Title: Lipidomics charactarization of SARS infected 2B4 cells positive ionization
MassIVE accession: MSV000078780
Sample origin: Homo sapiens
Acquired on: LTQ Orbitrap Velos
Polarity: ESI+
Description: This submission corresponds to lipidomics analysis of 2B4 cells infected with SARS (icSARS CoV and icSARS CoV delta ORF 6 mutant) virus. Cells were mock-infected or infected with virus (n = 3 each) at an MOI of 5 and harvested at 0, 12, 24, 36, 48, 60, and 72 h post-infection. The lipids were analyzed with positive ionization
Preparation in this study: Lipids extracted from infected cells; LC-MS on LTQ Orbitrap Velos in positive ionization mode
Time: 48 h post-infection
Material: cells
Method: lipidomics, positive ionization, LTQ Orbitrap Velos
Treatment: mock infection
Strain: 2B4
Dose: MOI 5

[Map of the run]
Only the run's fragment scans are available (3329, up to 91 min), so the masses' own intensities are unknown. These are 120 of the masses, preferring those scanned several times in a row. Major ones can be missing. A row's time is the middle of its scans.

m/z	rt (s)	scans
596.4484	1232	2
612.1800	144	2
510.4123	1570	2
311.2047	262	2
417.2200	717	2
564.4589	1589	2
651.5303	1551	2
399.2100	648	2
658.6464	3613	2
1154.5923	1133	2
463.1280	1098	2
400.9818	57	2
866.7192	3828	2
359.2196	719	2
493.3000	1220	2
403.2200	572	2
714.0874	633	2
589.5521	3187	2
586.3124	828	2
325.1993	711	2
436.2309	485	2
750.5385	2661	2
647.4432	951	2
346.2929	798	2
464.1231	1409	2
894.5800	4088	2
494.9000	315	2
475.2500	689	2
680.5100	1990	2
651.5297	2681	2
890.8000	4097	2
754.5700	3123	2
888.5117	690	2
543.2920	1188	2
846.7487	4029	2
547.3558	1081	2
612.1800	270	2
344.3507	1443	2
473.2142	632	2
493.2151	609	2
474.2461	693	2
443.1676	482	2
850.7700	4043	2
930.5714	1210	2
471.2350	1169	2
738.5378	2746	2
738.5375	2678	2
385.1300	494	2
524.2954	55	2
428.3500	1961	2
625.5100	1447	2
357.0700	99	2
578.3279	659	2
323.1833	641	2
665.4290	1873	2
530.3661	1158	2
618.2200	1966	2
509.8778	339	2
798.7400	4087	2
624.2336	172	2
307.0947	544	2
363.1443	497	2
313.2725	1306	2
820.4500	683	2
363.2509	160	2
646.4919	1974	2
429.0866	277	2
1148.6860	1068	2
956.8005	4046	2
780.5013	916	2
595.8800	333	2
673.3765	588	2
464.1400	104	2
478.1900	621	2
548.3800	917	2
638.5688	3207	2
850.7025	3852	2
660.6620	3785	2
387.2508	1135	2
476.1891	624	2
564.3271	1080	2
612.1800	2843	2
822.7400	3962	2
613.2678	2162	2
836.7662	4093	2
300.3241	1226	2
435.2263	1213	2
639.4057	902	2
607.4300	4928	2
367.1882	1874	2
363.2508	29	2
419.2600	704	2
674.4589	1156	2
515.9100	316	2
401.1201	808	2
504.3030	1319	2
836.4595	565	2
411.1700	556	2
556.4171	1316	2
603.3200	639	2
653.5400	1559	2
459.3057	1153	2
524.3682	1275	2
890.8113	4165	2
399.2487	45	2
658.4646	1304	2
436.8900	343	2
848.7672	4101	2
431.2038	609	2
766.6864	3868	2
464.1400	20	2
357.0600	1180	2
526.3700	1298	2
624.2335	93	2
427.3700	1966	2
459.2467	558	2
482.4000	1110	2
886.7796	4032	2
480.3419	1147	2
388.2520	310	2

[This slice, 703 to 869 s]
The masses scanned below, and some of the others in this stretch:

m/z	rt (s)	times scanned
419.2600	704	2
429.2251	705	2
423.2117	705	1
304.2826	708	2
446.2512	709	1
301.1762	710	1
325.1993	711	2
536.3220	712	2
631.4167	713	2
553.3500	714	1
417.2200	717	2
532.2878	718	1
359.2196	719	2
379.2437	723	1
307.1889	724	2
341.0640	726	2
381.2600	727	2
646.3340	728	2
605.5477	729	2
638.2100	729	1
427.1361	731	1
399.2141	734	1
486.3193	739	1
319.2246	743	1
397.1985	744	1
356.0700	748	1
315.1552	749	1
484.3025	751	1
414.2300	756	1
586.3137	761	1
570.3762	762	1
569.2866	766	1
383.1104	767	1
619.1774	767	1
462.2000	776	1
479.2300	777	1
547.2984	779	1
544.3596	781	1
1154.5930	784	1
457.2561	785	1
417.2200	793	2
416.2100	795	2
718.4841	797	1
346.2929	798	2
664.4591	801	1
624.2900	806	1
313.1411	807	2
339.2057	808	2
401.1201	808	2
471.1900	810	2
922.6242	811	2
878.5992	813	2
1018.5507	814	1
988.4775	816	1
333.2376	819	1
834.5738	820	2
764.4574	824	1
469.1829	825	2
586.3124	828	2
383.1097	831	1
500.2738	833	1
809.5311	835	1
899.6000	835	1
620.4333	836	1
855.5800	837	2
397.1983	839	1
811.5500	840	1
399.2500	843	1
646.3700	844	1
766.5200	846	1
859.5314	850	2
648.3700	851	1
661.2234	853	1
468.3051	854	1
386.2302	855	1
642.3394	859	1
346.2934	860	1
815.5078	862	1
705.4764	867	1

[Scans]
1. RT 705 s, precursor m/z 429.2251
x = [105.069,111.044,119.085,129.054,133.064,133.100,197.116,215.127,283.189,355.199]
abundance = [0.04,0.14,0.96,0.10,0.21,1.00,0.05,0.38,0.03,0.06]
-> Formula candidates: C25H33O6+, score 0.86. If C25H33O6+: peaks explained: 215.127 C11H19O4+, 197.116 C11H17O3+, 133.100 C10H13+, 133.064 C9H9O+, 129.054 C6H9O3+, 119.085 C9H11+, 111.044 C6H7O2+. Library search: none.

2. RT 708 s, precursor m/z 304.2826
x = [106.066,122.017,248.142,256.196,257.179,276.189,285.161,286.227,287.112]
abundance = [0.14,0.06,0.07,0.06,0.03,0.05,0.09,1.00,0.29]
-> Tentative composition C17H38NO3+. A better scan would help confirm this. Much of the strong signal is not assigned to this ion.

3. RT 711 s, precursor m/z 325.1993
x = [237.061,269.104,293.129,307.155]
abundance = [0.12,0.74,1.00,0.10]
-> Tentative composition C18H29O5+. A better scan would help confirm this. Much of the strong signal is not assigned to this ion.

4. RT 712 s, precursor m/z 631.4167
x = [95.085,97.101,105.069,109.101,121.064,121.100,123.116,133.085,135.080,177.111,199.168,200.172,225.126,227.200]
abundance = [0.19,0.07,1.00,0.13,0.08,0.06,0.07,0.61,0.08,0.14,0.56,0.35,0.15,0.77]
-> Formula candidates: C37H59O8+, score 0.62. The first would be C37H58O8 as [M+H]+. If C37H59O8+: fragment formulas: 227.200 C14H27O2+, 225.126 C16H17O+, 199.168 C12H23O2+, 135.080 C9H11O+, 123.116 C9H15+, 121.100 C9H13+, 121.064 C8H9O+, 109.101 C8H13+, 105.069 C8H9+, 97.101 C7H13+, 95.085 C7H11+. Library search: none.

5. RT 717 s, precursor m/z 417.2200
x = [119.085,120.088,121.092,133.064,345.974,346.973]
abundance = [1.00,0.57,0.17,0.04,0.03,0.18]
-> By mass alone: 119.085 C9H11+. Formula candidates: C19H33N2O8+, score 0.13. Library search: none.

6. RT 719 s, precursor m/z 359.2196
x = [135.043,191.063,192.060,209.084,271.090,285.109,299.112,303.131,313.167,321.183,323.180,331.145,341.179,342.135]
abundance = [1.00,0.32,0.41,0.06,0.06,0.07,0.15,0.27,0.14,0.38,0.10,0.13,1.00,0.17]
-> Ion formula C22H31O4+; adduct and structure open. Much of the strong signal is not assigned to this ion.

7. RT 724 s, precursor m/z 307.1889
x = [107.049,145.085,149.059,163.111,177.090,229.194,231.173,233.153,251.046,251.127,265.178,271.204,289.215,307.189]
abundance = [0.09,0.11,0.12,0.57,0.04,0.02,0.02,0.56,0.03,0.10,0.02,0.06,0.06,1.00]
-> Ion formula C18H27O4+; adduct and structure open.
Annotated peaks:
  107.049 C7H7O+
  145.085 C7H13O3+
  149.059 C9H9O2+
  163.111 C11H15O+
  177.090 C11H13O2+
  233.153 C15H21O2+
  251.127 C14H19O4+
  307.189 C18H27O4+ precursor

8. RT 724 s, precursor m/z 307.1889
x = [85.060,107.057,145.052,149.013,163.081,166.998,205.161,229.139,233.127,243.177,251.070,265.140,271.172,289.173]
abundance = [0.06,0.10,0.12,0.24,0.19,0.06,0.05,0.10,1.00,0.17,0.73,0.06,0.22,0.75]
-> Ion formula C18H27O4+; adduct and structure open. A better scan would help confirm this. Much of the strong signal is not assigned to this ion.

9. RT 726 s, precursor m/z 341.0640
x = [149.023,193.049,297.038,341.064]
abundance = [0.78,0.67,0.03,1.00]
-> Ion formula C18H13O7+; adduct and structure open.
Annotated peaks:
  149.023 C8H5O3+
  193.049 C10H9O4+
  341.064 C18H13O7+ precursor

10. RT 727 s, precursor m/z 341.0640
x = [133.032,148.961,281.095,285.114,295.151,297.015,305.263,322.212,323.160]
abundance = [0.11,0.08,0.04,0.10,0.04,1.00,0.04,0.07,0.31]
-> Ion formula C18H13O7+; adduct and structure open. A better scan would help confirm this. Much of the strong signal is not assigned to this ion.

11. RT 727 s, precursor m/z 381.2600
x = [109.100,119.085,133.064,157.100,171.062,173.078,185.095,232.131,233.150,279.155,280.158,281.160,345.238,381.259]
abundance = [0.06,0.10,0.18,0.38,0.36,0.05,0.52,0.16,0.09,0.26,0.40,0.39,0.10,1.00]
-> By mass alone: 157.100 C12H13+, 119.085 C9H11+, 109.100 C8H13+. No confident formula. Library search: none.

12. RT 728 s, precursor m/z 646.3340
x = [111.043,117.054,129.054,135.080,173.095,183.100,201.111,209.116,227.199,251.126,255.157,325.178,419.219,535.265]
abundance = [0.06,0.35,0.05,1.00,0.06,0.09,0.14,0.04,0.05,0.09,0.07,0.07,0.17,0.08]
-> By mass alone: 135.080 C9H11O+, 129.054 C6H9O3+, 117.054 C5H9O3+, 111.043 C6H7O2+. Formula candidates: C38H48NO8+, score 0.38. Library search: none.

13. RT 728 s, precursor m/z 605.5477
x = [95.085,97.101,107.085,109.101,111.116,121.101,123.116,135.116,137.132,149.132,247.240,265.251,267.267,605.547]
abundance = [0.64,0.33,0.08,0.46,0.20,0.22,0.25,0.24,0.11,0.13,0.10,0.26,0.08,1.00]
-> C39H73O4+; most likely C39H74O5 as [M+H-H2O]+. No structure assigned. Likely class: Glycerolipids.
Annotated peaks:
  95.085 C7H11+
  97.101 C7H13+
  107.085 C8H11+
  109.101 C8H13+
  111.116 C8H15+
  121.101 C9H13+
  123.116 C9H15+
  135.116 C10H15+
  137.132 C10H17+
  149.132 C11H17+
  247.240 C18H31+
  265.251 C18H33O+
  267.267 C18H35O+
  605.547 C39H73O4+ precursor

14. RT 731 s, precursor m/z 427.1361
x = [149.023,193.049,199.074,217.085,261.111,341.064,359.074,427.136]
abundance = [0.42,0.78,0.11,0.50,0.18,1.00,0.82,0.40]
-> Tentative composition C23H23O8+.
Annotated peaks:
  149.023 C8H5O3+
  193.049 C10H9O4+
  199.074 C13H11O2+
  217.085 C13H13O3+
  261.111 C15H17O4+
  341.064 C18H13O7+
  359.074 C18H15O8+
  427.136 C23H23O8+ precursor

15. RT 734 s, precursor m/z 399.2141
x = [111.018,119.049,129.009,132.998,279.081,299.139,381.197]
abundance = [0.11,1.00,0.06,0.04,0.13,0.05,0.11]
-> Tentative composition C24H31O5+.
Annotated peaks:
  119.049 C8H7O+

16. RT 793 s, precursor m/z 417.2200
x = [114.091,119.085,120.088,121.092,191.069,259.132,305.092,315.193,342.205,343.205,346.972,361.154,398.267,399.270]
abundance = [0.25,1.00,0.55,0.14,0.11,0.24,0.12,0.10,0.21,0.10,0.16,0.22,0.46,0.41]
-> By mass alone: 119.085 C9H11+, 114.091 C6H12NO+. No confident formula. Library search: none.

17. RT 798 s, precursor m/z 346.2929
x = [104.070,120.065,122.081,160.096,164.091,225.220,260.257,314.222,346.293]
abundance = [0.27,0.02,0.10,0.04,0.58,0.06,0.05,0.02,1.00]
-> C19H40NO4+; most likely C19H39NO4 as [M+H]+. No structure assigned.
Annotated peaks:
  104.070 C4H10NO2+
  122.081 C4H12NO3+
  160.096 C7H14NO3+
  164.091 C6H14NO4+
  225.220 C15H29O+
  260.257 C15H34NO2+
  346.293 C19H40NO4+ precursor
Candidates for C19H39NO4 [M+H]+, with the chance of each:
  0.15 CCCCCCCCCCCCC[N+](CCO)(CCO)CC(=O)[O-] (in silico)
  0.85 none of these

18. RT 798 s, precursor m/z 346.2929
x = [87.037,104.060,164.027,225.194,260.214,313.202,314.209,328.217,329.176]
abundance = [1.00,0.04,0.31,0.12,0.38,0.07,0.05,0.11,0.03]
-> Ion formula C19H40NO4+; adduct and structure open. A better scan would help confirm this. Much of the strong signal is not assigned to this ion.

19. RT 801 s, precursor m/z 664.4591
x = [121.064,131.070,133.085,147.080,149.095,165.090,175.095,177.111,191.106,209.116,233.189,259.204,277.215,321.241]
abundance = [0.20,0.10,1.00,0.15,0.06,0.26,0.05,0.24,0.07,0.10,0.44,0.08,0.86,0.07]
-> C34H66NO11+; most likely C34H62O11 as [M+NH4]+. No structure assigned. Likely class: Benzene and substituted derivatives.
Annotated peaks:
  121.064 C8H9O+
  131.070 C6H11O3+
  133.085 C6H13O3+
  147.080 C10H11O+
  149.095 C10H13O+
  165.090 C10H13O2+
  175.095 C8H15O4+
  177.111 C8H17O4+
  191.106 C12H15O2+
  209.116 C12H17O3+
  233.189 C16H25O+
  259.204 C18H27O+
  277.215 C18H29O2+
  321.241 C20H33O3+
Candidates for C34H62O11 [M+NH4]+, with the chance of each:
  0.47 Oxtoxynol-10, CC(C)(C)CC(C)(C)c1ccc(OCCOCCOCCOCCOCCOCCOCCOCCOCCOCCO)cc1
  0.09 CCCCCCCCc1ccc(OCCOCCOCCOCCOCCOCCOCCOCCOCCOCCO)cc1
  0.03 CCCCCC(C)(C)c1ccc(OCCOCCOCCOCCOCCOCCOCCOCCOCCOCCO)cc1
  0.41 none of these

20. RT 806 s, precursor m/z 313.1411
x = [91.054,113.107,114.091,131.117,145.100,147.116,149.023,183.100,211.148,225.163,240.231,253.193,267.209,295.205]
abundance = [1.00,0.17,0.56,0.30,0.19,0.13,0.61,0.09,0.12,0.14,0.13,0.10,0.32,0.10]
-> C19H21O4+; most likely C19H20O4 as [M+H]+. No structure assigned. Likely class: Benzene and substituted derivatives.
Annotated peaks:
  91.054 C7H7+
  145.100 C11H13+
  147.116 C11H15+
  149.023 C8H5O3+
  183.100 C10H15O3+
  211.148 C16H19+
  225.163 C17H21+
Candidates for C19H20O4 [M+H]+, with the chance of each:
  0.18 Benzyl butyl phthalate, CCCCOC(=O)c1ccccc1C(=O)OCc1ccccc1
  0.04 2-(1-phenylpentoxycarbonyl)benzoic acid, CCCCC(OC(=O)c1ccccc1C(=O)O)c1ccccc1
  0.78 none of these

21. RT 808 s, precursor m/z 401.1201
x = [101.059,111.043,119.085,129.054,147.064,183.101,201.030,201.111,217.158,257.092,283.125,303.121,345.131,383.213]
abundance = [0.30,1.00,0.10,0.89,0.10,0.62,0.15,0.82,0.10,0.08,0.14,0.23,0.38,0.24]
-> By mass alone: 129.054 C6H9O3+, 119.085 C9H11+, 111.043 C6H7O2+, 101.059 C5H9O2+. No confident formula. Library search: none.

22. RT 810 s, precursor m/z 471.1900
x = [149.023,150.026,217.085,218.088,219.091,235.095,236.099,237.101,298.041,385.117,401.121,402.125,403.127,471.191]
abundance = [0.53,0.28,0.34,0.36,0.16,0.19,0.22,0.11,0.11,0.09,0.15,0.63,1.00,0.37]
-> Losses from the precursor: C5H8 to 403.127. Formula candidates: C25H28FN2O6+, score 0.22. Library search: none.

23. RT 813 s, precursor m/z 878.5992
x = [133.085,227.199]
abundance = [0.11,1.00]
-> Likely CCCCCCCCCCCC(=O)OCCOCCOCCOCCOCCOCCOCCOCCOCCOCCOCCOCCOCCOCCOCCO or a close isomer (C42H84O17, [M+NH4]+). Likely class: Fatty Acyls.
Annotated peaks:
  133.085 C6H13O3+
  227.199 C14H27O2+

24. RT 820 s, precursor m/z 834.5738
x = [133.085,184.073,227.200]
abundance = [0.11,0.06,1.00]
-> [M+NH4]+ of C40H80O16; a weak lead is CCCCCCCCCCCC(=O)OCCOCCOCCOCCOCCOCCOCCOCCOCCOCCOCCOCCOCCOCCO or something close to it.
Annotated peaks:
  133.085 C6H13O3+
  227.200 C14H27O2+

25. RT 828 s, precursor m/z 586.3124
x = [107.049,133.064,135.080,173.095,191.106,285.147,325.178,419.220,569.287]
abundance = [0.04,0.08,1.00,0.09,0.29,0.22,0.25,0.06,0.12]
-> [M+NH4]+ of C36H40O6; a weak lead is CC(C)(c1ccc(O)cc1)c1ccc(OCC(O)COc2ccc(C(C)(C)c3ccc(OCC4CO4)cc3)cc2)cc1 or something close to it. Likely class: Benzene and substituted derivatives.
Annotated peaks:
  133.064 C9H9O+
  135.080 C9H11O+
  173.095 C12H13O+
  191.106 C12H15O2+
  285.147 C18H21O3+
  325.178 C21H25O3+
  419.220 C27H31O4+
  569.287 C36H41O6+
Candidates for C36H40O6 [M+NH4]+, with the chance of each:
  0.22 CC(C)(c1ccc(O)cc1)c1ccc(OCC(O)COc2ccc(C(C)(C)c3ccc(OCC4CO4)cc3)cc2)cc1
  0.22 CC1(C)c2ccc(cc2)OCC(O)COc2ccc(cc2)C(C)(C)c2ccc(cc2)OCC(O)COc2ccc1cc2
  0.56 none of these

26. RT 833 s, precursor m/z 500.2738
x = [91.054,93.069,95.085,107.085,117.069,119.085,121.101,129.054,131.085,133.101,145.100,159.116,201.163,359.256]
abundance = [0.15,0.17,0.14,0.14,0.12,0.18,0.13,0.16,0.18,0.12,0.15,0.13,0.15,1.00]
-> LPE 20:5, C25H42NO7P, [M+H]+; lysophosphatidylethanolamine by its class-specific fragments. Double-bond position and branching are not determined.
Annotated peaks:
  91.054 C7H7+
  93.069 C7H9+
  95.085 C7H11+
  107.085 C8H11+
  117.069 C9H9+
  119.085 C9H11+
  121.101 C9H13+
  129.054 C6H9O3+
  131.085 C10H11+
  133.101 C10H13+
  145.100 C11H13+
  159.116 C12H15+
  201.163 C15H21+
  359.256 C23H35O3+

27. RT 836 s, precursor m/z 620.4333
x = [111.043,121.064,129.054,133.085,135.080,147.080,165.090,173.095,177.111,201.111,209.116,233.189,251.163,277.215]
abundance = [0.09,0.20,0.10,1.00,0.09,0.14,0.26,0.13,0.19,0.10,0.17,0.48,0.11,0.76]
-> C32H62NO10+; most likely C32H58O10 as [M+NH4]+. No structure assigned. Likely class: Benzene and substituted derivatives.
Annotated peaks:
  111.043 C6H7O2+
  121.064 C8H9O+
  129.054 C6H9O3+
  133.085 C6H13O3+
  135.080 C9H11O+
  147.080 C10H11O+
  165.090 C10H13O2+
  173.095 C12H13O+
  177.111 C8H17O4+
  201.111 C10H17O4+
  209.116 C12H17O3+
  233.189 C16H25O+
  251.163 C15H23O3+
  277.215 C18H29O2+
Candidates for C32H58O10 [M+NH4]+, with the chance of each:
  0.44 Igepal CA, CC(C)(C)CC(C)(C)c1ccc(OCCOCCOCCOCCOCCOCCOCCOCCOCCO)cc1
  0.14 CCCCCCCCc1ccc(OCCOCCOCCOCCOCCOCCOCCOCCOCCO)cc1
  0.42 none of these

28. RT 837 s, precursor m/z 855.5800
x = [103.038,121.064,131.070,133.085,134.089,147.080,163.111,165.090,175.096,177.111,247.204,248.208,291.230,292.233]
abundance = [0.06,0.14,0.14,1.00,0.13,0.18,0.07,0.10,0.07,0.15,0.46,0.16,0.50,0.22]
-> By mass alone: 163.111 C11H15O+, 133.085 C6H13O3+, 131.070 C6H11O3+, 121.064 C8H9O+, 103.038 C4H7O3+. Commonly read as 133.085 (polyethylene glycol unit), though other structures fit. No confident formula. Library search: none.

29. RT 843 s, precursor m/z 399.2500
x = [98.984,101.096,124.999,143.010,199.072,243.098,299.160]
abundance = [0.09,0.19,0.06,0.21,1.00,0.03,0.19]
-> [M+H]+ of Tri(butoxyethyl)phosphate (C18H39O7P); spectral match. C(COP(=O)(OCCOCCCC)OCCOCCCC)OCCCC. (Organic phosphoric acids and derivatives).
Annotated peaks:
  98.984 H4O4P+
  101.096 C6H13O+
  124.999 C2H6O4P+
  143.010 C2H8O5P+
  199.072 C6H16O5P+
  243.098 C8H20O6P+
  299.160 C12H28O6P+

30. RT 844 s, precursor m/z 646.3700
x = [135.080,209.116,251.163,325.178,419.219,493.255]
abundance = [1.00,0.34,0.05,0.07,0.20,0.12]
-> C39H52NO7+; most likely C39H48O7 as [M+NH4]+. No structure assigned. Likely class: Benzene and substituted derivatives.
Annotated peaks:
  135.080 C9H11O+
  209.116 C12H17O3+
  251.163 C15H23O3+
  325.178 C21H25O3+
  419.219 C27H31O4+
  493.255 C30H37O6+
Candidates for C39H48O7 [M+NH4]+, with the chance of each:
  0.14 CC(C)OCC(O)COc1ccc(C(C)(C)c2ccc(OCC(O)COc3ccc(C(C)(C)c4ccc(O)cc4)cc3)cc2)cc1 (in silico)
  0.04 CC(C)Oc1ccc(C(C)(C)c2ccc(OCC(O)COc3ccc(C(C)(C)c4ccc(OCC(O)CO)cc4)cc3)cc2)cc1 (in silico)
  0.82 none of these

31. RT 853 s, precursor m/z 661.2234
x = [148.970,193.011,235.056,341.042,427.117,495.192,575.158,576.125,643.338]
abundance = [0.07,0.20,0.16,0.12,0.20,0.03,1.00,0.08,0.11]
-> Tentative composition C36H37O12+. A better scan would help confirm this.

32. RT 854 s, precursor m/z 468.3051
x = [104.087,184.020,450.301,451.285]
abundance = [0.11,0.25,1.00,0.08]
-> Ion formula C22H47NO7P+; adduct and structure open. A better scan would help confirm this.

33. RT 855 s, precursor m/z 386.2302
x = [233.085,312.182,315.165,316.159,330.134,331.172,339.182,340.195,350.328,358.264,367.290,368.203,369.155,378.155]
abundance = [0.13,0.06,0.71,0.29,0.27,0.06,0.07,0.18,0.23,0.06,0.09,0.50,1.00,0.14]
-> Tentative composition C23H32NO4+. A better scan would help confirm this. Much of the strong signal is not assigned to this ion.

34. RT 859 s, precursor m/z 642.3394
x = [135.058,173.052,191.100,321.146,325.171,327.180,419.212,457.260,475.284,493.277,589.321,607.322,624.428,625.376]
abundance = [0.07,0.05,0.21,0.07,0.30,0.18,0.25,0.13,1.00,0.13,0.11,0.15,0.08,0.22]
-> Ion formula C39H48NO7+; adduct and structure open. A better scan would help confirm this.

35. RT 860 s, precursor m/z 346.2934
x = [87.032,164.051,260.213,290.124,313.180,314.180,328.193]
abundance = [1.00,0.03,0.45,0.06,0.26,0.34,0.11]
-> Tentative composition C19H40NO4+.
Annotated peaks:
  260.213 C18H28O+•

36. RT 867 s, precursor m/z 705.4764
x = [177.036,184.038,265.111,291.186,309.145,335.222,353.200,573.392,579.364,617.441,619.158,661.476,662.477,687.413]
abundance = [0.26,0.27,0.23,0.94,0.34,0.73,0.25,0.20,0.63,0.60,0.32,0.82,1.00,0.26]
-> Tentative composition C37H69O12+. A better scan would help confirm this. Much of the strong signal is not assigned to this ion.

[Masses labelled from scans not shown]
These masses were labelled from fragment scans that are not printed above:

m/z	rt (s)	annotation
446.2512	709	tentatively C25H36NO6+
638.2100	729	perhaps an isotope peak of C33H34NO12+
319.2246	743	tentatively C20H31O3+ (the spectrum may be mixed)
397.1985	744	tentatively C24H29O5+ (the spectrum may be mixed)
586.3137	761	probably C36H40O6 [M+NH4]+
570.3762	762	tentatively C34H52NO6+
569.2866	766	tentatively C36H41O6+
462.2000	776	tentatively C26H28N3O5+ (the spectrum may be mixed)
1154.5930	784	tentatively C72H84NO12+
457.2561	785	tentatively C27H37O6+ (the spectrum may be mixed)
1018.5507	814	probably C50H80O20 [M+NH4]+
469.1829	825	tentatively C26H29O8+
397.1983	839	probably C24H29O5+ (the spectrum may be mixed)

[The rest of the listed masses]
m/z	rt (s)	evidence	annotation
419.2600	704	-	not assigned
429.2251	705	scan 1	not assigned
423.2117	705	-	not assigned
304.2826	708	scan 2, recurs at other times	tentatively C17H38NO3+ (the spectrum may be mixed) (perhaps background, or a peak's tail)
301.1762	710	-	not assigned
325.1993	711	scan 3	tentatively C18H29O5+ (the spectrum may be mixed)
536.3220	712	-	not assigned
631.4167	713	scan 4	not assigned
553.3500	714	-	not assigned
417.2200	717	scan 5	not assigned
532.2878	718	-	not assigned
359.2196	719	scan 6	probably C22H31O4+ (the spectrum may be mixed)
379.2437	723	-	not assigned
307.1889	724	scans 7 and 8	C18H27O4+
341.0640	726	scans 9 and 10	C18H13O7+
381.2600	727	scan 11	not assigned
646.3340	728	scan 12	not assigned
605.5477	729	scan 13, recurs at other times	probably C39H74O5 [M+H-H2O]+ (perhaps background, or a peak's tail)
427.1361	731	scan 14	tentatively C23H23O8+
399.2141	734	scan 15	tentatively C24H31O5+
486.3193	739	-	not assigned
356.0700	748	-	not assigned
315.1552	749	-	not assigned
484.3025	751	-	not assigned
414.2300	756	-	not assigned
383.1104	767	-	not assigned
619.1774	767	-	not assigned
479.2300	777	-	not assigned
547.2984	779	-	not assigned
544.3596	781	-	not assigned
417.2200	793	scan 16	not assigned
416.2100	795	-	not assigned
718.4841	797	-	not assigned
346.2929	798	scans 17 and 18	probably C19H39NO4 [M+H]+
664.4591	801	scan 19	probably C34H62O11 [M+NH4]+
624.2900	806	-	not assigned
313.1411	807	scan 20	probably C19H20O4 [M+H]+
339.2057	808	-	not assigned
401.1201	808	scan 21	not assigned
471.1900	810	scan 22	not assigned
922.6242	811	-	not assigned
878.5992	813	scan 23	likely CCCCCCCCCCCC(=O)OCCOCCOCCOCCOCCOCCOCCOCCOCCOCCOCCOCCOCCOCCOCCO or an isomer, C42H84O17 [M+NH4]+, usually a lab contaminant
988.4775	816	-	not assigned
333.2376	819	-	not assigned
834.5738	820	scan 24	tentatively CCCCCCCCCCCC(=O)OCCOCCOCCOCCOCCOCCOCCOCCOCCOCCOCCOCCOCCOCCO or an isomer, C40H80O16 [M+NH4]+, usually a lab contaminant
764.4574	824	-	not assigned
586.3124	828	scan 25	tentatively CC(C)(c1ccc(O)cc1)c1ccc(OCC(O)COc2ccc(C(C)(C)c3ccc(OCC4CO4)cc3)cc2)cc1 or an isomer, C36H40O6 [M+NH4]+, usually a lab contaminant
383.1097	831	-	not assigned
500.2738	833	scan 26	LPE 20:5, C25H42NO7P [M+H]+
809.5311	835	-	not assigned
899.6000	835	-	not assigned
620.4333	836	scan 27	probably C32H58O10 [M+NH4]+
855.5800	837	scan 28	not assigned
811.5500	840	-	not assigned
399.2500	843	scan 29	putatively Tri(butoxyethyl)phosphate, C18H39O7P [M+H]+, usually a lab contaminant
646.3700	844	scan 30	probably C39H48O7 [M+NH4]+
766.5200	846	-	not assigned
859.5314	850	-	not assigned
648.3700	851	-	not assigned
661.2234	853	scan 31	tentatively C36H37O12+
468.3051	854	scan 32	probably C22H47NO7P+
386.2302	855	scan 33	tentatively C23H32NO4+ (the spectrum may be mixed)
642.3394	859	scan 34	probably C39H48NO7+
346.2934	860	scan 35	tentatively C19H40NO4+
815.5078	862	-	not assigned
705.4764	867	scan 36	tentatively C37H69O12+ (the spectrum may be mixed)